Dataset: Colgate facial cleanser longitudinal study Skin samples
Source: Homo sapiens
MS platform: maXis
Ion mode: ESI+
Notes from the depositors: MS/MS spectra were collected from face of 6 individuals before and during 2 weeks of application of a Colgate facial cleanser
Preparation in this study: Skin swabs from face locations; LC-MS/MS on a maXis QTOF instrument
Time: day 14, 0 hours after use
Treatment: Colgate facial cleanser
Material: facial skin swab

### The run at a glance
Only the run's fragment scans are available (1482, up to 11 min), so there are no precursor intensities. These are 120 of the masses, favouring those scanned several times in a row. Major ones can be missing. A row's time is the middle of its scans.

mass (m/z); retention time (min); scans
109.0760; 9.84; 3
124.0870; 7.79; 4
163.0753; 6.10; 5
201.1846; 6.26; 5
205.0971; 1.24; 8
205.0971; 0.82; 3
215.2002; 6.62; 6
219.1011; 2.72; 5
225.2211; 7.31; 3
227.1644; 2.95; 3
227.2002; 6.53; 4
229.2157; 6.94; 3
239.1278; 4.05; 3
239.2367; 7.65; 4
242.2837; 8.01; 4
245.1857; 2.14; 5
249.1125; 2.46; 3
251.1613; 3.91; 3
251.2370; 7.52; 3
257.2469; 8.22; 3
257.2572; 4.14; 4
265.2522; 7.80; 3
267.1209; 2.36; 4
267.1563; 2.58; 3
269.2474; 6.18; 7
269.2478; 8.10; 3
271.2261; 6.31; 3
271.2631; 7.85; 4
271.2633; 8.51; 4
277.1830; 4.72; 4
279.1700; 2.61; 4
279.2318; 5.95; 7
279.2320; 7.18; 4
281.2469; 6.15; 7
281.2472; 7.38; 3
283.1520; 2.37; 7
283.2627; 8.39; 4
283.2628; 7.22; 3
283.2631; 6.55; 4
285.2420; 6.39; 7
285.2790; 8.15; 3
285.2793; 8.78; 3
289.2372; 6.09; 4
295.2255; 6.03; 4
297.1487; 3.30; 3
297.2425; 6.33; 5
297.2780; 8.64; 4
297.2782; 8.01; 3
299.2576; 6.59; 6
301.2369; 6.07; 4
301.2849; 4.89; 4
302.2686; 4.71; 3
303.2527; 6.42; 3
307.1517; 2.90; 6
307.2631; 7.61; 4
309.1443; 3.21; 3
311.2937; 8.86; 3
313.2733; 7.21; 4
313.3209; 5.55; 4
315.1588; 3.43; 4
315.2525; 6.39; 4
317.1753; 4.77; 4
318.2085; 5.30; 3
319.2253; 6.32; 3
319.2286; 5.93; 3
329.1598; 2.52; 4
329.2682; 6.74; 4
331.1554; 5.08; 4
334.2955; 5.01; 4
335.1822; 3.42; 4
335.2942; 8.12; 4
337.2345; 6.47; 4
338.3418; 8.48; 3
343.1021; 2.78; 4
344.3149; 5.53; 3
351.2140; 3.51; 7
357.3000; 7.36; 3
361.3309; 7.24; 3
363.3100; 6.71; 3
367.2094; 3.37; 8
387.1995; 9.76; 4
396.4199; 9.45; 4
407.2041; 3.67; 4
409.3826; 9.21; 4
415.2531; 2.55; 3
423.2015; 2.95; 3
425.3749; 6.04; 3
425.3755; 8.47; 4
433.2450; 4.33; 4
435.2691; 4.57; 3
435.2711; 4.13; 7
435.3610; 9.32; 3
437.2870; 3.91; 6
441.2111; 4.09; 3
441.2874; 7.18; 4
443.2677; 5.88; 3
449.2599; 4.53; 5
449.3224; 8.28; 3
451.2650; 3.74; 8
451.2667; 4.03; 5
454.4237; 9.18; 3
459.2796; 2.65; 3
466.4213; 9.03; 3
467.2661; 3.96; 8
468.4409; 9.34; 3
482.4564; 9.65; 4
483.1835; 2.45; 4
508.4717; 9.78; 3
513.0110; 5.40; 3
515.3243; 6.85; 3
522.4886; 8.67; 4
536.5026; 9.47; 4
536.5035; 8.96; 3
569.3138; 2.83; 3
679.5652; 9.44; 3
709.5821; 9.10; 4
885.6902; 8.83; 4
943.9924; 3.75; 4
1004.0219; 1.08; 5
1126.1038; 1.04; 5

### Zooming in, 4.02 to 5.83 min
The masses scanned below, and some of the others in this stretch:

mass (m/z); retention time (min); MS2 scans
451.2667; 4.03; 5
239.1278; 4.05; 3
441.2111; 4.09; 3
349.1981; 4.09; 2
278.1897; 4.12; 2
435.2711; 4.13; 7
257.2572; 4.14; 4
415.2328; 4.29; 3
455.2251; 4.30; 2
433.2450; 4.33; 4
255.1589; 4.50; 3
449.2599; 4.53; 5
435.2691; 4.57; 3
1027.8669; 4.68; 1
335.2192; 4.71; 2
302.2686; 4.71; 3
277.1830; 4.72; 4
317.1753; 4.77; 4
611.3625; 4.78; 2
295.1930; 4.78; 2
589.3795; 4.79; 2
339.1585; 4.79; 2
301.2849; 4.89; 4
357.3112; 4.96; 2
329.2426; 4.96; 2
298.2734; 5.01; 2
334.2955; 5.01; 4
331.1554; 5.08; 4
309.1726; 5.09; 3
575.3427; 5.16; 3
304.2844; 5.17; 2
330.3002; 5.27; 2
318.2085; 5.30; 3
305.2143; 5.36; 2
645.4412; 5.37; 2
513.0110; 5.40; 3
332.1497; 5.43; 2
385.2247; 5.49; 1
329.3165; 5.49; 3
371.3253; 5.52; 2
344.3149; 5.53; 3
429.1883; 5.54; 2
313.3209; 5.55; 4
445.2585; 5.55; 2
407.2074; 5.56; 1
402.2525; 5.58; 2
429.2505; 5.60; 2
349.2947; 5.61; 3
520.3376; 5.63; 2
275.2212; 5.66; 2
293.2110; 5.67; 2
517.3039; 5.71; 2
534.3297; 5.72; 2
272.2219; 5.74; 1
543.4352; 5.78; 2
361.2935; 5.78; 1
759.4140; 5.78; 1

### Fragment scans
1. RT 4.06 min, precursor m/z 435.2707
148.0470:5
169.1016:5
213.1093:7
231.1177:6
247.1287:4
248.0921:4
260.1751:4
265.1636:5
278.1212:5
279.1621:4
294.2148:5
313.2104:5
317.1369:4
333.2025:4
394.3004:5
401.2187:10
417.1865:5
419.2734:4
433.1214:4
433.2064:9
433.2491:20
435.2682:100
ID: Small ions: 169.1016 C13H13+. No confident formula. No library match.

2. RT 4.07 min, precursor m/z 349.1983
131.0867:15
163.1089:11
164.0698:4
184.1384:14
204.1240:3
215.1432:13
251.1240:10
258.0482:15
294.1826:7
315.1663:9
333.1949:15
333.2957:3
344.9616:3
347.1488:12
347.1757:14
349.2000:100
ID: Tentative composition C20H29O5+. A better scan would help confirm this.

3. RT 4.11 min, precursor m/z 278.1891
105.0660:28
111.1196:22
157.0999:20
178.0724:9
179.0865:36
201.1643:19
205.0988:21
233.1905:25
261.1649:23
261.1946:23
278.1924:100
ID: Ion formula C20H24N+; adduct and structure open.

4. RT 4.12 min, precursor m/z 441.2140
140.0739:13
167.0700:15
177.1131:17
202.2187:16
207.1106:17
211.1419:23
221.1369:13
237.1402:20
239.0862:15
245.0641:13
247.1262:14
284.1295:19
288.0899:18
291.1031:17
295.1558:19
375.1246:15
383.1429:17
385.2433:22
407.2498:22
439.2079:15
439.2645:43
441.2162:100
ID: Mass differences fit C6H10O4 to 295.1558. No confident formula. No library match.

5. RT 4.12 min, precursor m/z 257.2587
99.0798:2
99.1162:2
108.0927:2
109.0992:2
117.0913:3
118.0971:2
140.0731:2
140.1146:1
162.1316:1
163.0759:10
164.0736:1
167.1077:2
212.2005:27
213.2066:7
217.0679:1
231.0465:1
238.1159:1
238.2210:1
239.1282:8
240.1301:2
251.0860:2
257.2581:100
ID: Ion formula C15H33N2O+; adduct and structure open. A better scan would help confirm this.

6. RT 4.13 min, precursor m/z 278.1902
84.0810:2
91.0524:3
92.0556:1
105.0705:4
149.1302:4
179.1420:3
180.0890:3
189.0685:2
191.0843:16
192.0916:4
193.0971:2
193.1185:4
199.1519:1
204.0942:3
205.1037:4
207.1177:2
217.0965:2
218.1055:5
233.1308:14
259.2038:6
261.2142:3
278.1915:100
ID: Ion formula C20H24N+; adduct and structure open. Confidence 0.99.
Assigned peaks:
  278.1915 precursor
  233.1308 C18H17+ (loss of C2H7N)
  207.1177 C16H15+ (loss of C4H9N)
  191.0843 C15H11+ (loss of C5H13N)
  105.0705 C8H9+
  84.0810 C5H10N+

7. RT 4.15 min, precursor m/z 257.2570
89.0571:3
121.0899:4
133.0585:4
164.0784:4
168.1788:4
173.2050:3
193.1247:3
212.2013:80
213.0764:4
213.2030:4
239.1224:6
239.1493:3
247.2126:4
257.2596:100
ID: Tentatively N-[3-(dimethylamino)propyl]decanamide, CCCCCCCCCC(=O)NCCCN(C)C (C15H32N2O, [M+H]+). A better scan would help confirm this. Confidence 0.70.
Assigned peaks:
  257.2596 precursor
  212.2013 C13H26NO+ (loss of C2H7N)
Structure candidates for C15H32N2O [M+H]+, most likely first:
  70% N-[3-(dimethylamino)propyl]decanamide, CCCCCCCCCC(=O)NCCCN(C)C
  30% other

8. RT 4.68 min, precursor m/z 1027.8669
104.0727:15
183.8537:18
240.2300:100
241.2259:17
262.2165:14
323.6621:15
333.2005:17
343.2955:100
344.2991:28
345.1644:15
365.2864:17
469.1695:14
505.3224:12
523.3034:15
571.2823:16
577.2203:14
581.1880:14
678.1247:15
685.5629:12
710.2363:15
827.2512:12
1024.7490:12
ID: Tentative composition C68H115O6+. Much of the strong signal is not assigned to this ion.

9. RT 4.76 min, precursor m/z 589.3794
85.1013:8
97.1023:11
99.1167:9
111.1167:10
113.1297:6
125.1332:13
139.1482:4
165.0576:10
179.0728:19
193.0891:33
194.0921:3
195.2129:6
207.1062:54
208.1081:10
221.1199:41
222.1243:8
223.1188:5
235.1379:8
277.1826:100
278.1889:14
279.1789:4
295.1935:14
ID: Ion formula C28H61O8S2+; adduct and structure open. Confidence 0.96.
Assigned peaks:
  295.1935 C14H31O4S+
  277.1826 C14H29O3S+
  221.1199 C10H21O3S+
  207.1062 C9H19O3S+
  193.0891 C8H17O3S+
  179.0728 C7H15O3S+
  165.0576 C6H13O3S+
  125.1332 C9H17+
  111.1167 C8H15+
  99.1167 C7H15+
  97.1023 C7H13+
  85.1013 C6H13+

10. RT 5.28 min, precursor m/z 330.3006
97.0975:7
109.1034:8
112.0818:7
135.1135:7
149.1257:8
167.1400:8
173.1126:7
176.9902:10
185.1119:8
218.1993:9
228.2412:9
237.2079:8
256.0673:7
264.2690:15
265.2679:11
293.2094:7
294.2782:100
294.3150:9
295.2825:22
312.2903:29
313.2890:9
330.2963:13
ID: Ion formula C19H40NO3+; adduct and structure open. Confidence 0.97.
Assigned peaks:
  330.2963 precursor
  312.2903 C19H38NO2+ (loss of H2O)
  294.2782 C19H36NO+ (loss of 2 H2O)
  264.2690 C18H34N+

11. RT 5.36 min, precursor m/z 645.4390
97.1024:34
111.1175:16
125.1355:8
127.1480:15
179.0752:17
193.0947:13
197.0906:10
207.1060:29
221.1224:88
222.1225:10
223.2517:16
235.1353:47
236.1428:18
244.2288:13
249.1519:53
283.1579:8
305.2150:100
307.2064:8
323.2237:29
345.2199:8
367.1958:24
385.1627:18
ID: Ion formula C32H69O8S2+; adduct and structure open. Confidence 0.95.
Assigned peaks:
  305.2150 C16H33O3S+
  283.1579 C12H27O5S+
  249.1519 C12H25O3S+
  235.1353 C11H23O3S+
  207.1060 C9H19O3S+
  127.1480 C9H19+
  111.1175 C8H15+

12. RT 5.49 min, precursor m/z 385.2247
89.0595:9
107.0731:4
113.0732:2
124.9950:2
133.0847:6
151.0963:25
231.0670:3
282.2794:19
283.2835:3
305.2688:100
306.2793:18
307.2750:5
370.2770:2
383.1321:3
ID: [M+H]+ of C17H36O7S; a weak lead is 2-[2-(2-undecoxyethoxy)ethoxy]ethyl hydrogen sulfate, CCCCCCCCCCCOCCOCCOCCOS(=O)(=O)O or something close to it. Confidence 0.62. Class: Organic sulfuric acids and derivatives. A better scan would help confirm this.
Assigned peaks:
  305.2688 C17H37O4+ (loss of SO3)
  151.0963 C6H15O4+
  133.0847 C6H13O3+
  89.0595 C4H9O2+

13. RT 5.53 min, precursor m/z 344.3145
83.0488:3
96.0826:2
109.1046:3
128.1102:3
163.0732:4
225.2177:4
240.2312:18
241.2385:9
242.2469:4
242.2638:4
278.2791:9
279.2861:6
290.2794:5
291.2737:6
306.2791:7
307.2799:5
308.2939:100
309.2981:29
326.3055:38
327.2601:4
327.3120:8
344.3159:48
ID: Ion C20H42NO3+, likely [M+H]+ of C20H41NO3; structure open. Confidence 0.95.
Assigned peaks:
  344.3159 precursor
  326.3055 C20H40NO2+ (loss of H2O)
  308.2939 C20H38NO+ (loss of 2 H2O)
  242.2469 C15H32NO+
  240.2312 C15H30NO+

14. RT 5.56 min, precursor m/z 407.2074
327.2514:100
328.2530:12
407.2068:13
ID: Elutes with scan 12, and the two masses fit one molecule, C17H36O7S, as [M+H]+ there and [M+Na]+ here. That would make the ion C17H36NaO7S+.
Assigned peaks:
  407.2068 precursor
  327.2514 C17H36NaO4+ (loss of SO3)
Structure candidates for C17H36O7S [M+Na]+, most likely first:
  45% 2-[2-(2-undecoxyethoxy)ethoxy]ethyl hydrogen sulfate, CCCCCCCCCCCOCCOCCOCCOS(=O)(=O)O
  55% other

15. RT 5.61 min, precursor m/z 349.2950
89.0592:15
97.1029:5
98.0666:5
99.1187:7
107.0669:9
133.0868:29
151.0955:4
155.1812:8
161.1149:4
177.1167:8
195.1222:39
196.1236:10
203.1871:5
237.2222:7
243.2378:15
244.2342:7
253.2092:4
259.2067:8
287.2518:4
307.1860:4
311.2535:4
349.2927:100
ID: Ion C19H41O5+, likely [M+H]+ of C19H40O5; structure open.

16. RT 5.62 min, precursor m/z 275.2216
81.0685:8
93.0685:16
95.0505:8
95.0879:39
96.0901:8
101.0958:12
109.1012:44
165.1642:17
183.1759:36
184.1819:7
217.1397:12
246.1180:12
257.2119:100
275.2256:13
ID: Probably MG 12:0, C15H30O4, as [M+H]+. Confidence 0.84.
Assigned peaks:
  257.2119 C15H29O3+ (loss of H2O)
  165.1642 C12H21+
  109.1012 C8H13+
  101.0958 C6H13O+
  93.0685 C7H9+
  81.0685 C6H9+

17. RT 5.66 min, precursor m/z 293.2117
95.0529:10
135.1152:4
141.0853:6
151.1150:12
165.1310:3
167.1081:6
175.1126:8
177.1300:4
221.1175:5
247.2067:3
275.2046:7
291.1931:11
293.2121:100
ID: Ion formula C18H29O3+; adduct and structure open. A better scan would help confirm this.

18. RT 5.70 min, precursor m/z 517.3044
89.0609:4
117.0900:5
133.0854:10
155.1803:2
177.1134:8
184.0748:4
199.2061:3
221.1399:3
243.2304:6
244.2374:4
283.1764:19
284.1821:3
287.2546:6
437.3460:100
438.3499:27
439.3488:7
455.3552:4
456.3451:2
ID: Ion C23H49O10S+, likely [M+H]+ of C23H48O10S; structure open. Confidence 0.88. Class: Organic sulfuric acids and derivatives.
Assigned peaks:
  437.3460 C23H49O7+ (loss of SO3)
  283.1764 C12H27O7+
  243.2304 C15H31O2+
  133.0854 C6H13O3+
  117.0900 C6H13O2+
Structure candidates for C23H48O10S [M+H]+, most likely first:
  18% CCCCCCCCCCCOCCOCCOCCOCCOCCOCCOS(=O)(=O)O (in silico)
  82% other

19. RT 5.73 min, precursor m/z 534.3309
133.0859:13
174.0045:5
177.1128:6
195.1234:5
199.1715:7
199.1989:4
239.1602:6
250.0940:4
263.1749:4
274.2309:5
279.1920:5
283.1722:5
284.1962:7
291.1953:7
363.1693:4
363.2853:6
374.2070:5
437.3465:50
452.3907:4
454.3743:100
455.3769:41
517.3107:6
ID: Elutes with scan 18, and the two masses fit one molecule, C23H48O10S, as [M+H]+ there and [M+NH4]+ here. So this ion is probably C23H52NO10S+.

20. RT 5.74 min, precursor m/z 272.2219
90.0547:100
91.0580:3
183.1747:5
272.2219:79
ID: [M+H]+ of C15H29NO3; probably 2-(dodecanoylamino)propanoic acid, CCCCCCCCCCCC(=O)NC(C)C(=O)O or a near isomer. Confidence 0.82. Class: Carboxylic acids and derivatives.
Assigned peaks:
  272.2219 precursor
  183.1747 C12H23O+ (loss of C3H7NO2)
  90.0547 C3H8NO2+
Structure candidates for C15H29NO3 [M+H]+, most likely first:
  40% 2-(dodecanoylamino)propanoic acid, CCCCCCCCCCCC(=O)NC(C)C(=O)O
  17% N-Dodecanoyl-N-methylglycine, CCCCCCCCCCCC(=O)N(C)CC(=O)O
  43% other

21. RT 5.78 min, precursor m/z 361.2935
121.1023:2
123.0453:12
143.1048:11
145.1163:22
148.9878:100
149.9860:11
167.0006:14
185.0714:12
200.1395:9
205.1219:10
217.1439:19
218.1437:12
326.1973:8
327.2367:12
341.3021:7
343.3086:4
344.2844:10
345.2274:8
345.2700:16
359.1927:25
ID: Tentative composition C20H41O5+. Another ion of the same compound would help confirm this. Much of the strong signal is not assigned to this ion.

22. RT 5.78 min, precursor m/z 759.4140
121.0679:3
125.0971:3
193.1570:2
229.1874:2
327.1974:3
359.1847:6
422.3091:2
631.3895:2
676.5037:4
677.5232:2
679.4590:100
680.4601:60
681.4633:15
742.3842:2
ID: Tentative composition C33H68NaO15S+. Another ion of the same compound would help confirm this. Confidence 0.71.
Assigned peaks:
  679.4590 C33H68NaO12+ (loss of SO3)

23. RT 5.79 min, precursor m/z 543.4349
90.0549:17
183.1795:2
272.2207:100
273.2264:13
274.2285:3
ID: Comes out with scan 20, and together they fit one molecule, C15H29NO3, as [M+H]+ there and [2M+H]+ here. So this ion is probably C30H59N2O6+.
Assigned peaks:
  272.2207 C15H30NO3+
  90.0549 C3H8NO2+

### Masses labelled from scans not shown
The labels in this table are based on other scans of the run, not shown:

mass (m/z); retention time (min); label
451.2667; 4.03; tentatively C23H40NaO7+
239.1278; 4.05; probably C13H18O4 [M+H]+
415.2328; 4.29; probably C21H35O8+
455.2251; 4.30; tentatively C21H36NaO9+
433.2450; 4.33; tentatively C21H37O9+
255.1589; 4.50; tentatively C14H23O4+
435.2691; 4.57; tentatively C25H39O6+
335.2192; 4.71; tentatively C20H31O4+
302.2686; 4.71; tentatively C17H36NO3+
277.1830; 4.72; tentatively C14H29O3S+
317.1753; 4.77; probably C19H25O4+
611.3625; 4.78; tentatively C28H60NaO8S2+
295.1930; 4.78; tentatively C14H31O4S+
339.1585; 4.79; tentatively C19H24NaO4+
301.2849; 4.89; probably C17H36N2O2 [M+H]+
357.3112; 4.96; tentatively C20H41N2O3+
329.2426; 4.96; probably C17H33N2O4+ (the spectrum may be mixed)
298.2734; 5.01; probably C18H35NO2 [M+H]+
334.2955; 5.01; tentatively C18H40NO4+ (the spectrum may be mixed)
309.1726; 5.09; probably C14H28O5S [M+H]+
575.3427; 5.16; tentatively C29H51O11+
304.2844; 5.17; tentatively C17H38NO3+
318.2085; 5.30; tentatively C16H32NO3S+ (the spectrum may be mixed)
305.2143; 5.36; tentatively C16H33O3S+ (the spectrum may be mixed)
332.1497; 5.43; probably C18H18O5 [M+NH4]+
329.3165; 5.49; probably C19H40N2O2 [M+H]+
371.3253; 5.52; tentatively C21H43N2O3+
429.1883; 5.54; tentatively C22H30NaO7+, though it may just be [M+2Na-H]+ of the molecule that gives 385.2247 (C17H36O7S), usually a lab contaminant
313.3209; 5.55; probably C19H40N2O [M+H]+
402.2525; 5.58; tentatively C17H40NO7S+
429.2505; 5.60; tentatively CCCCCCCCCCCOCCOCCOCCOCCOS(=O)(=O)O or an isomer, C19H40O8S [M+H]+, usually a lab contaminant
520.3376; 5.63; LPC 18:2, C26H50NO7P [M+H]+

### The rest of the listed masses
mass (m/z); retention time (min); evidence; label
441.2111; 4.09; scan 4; unknown
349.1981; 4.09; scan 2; tentatively C20H29O5+
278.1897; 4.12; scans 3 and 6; probably C20H24N+
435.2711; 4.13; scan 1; unknown
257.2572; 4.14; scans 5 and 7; tentatively N-[3-(dimethylamino)propyl]decanamide, C15H32N2O [M+H]+, usually a lab contaminant
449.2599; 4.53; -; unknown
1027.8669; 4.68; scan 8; tentatively C68H115O6+ (the spectrum may be mixed)
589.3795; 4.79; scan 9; C28H61O8S2+
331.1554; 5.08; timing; probably [M+Na]+ of the molecule that gives 309.1726 (C14H28O5S)
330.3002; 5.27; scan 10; C19H40NO3+
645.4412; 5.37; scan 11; C32H69O8S2+
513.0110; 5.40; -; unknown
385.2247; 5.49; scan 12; tentatively 2-[2-(2-undecoxyethoxy)ethoxy]ethyl hydrogen sulfate or an isomer, C17H36O7S [M+H]+, usually a lab contaminant
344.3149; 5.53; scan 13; probably C20H41NO3 [M+H]+
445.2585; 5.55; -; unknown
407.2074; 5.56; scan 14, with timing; probably [M+Na]+ of the molecule that gives 385.2247 (C17H36O7S), usually a lab contaminant
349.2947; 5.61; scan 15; probably C19H40O5 [M+H]+
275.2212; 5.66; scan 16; likely MG 12:0, C15H30O4 [M+H]+
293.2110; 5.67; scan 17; probably C18H29O3+
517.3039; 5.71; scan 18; probably C23H48O10S [M+H]+, in a PEG-type series, so probably a contaminant
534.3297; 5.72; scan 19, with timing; probably [M+NH4]+ of the molecule that gives 517.3039 (C23H48O10S), in a PEG-type series, so probably a contaminant
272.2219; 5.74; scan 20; likely 2-(dodecanoylamino)propanoic acid or an isomer, C15H29NO3 [M+H]+
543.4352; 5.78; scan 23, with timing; probably [2M+H]+ of the molecule that gives 272.2219 (likely 2-(dodecanoylamino)propanoic acid or an isomer)
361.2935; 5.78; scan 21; tentatively C20H41O5+ (the spectrum may be mixed)
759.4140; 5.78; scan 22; tentatively C33H68NaO15S+

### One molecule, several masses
- At 5.09 min, 2 masses probably come from one molecule, C14H28O5S: 309.1726 [M+H]+ and 331.1554 [M+Na]+.
- At 5.49 min, 2 masses probably come from one molecule, tentatively 2-[2-(2-undecoxyethoxy)ethoxy]ethyl hydrogen sulfate or an isomer (C17H36O7S), usually a lab contaminant: 385.2247 [M+H]+ and 407.2074 [M+Na]+.
- At 5.71 min, 2 masses probably come from one molecule, C23H48O10S, in a PEG-type series, so probably a contaminant: 517.3039 [M+H]+ and 534.3297 [M+NH4]+.
- At 5.74 min, 2 masses probably come from one molecule, likely 2-(dodecanoylamino)propanoic acid or an isomer (C15H29NO3): 272.2219 [M+H]+ and 543.4352 [2M+H]+.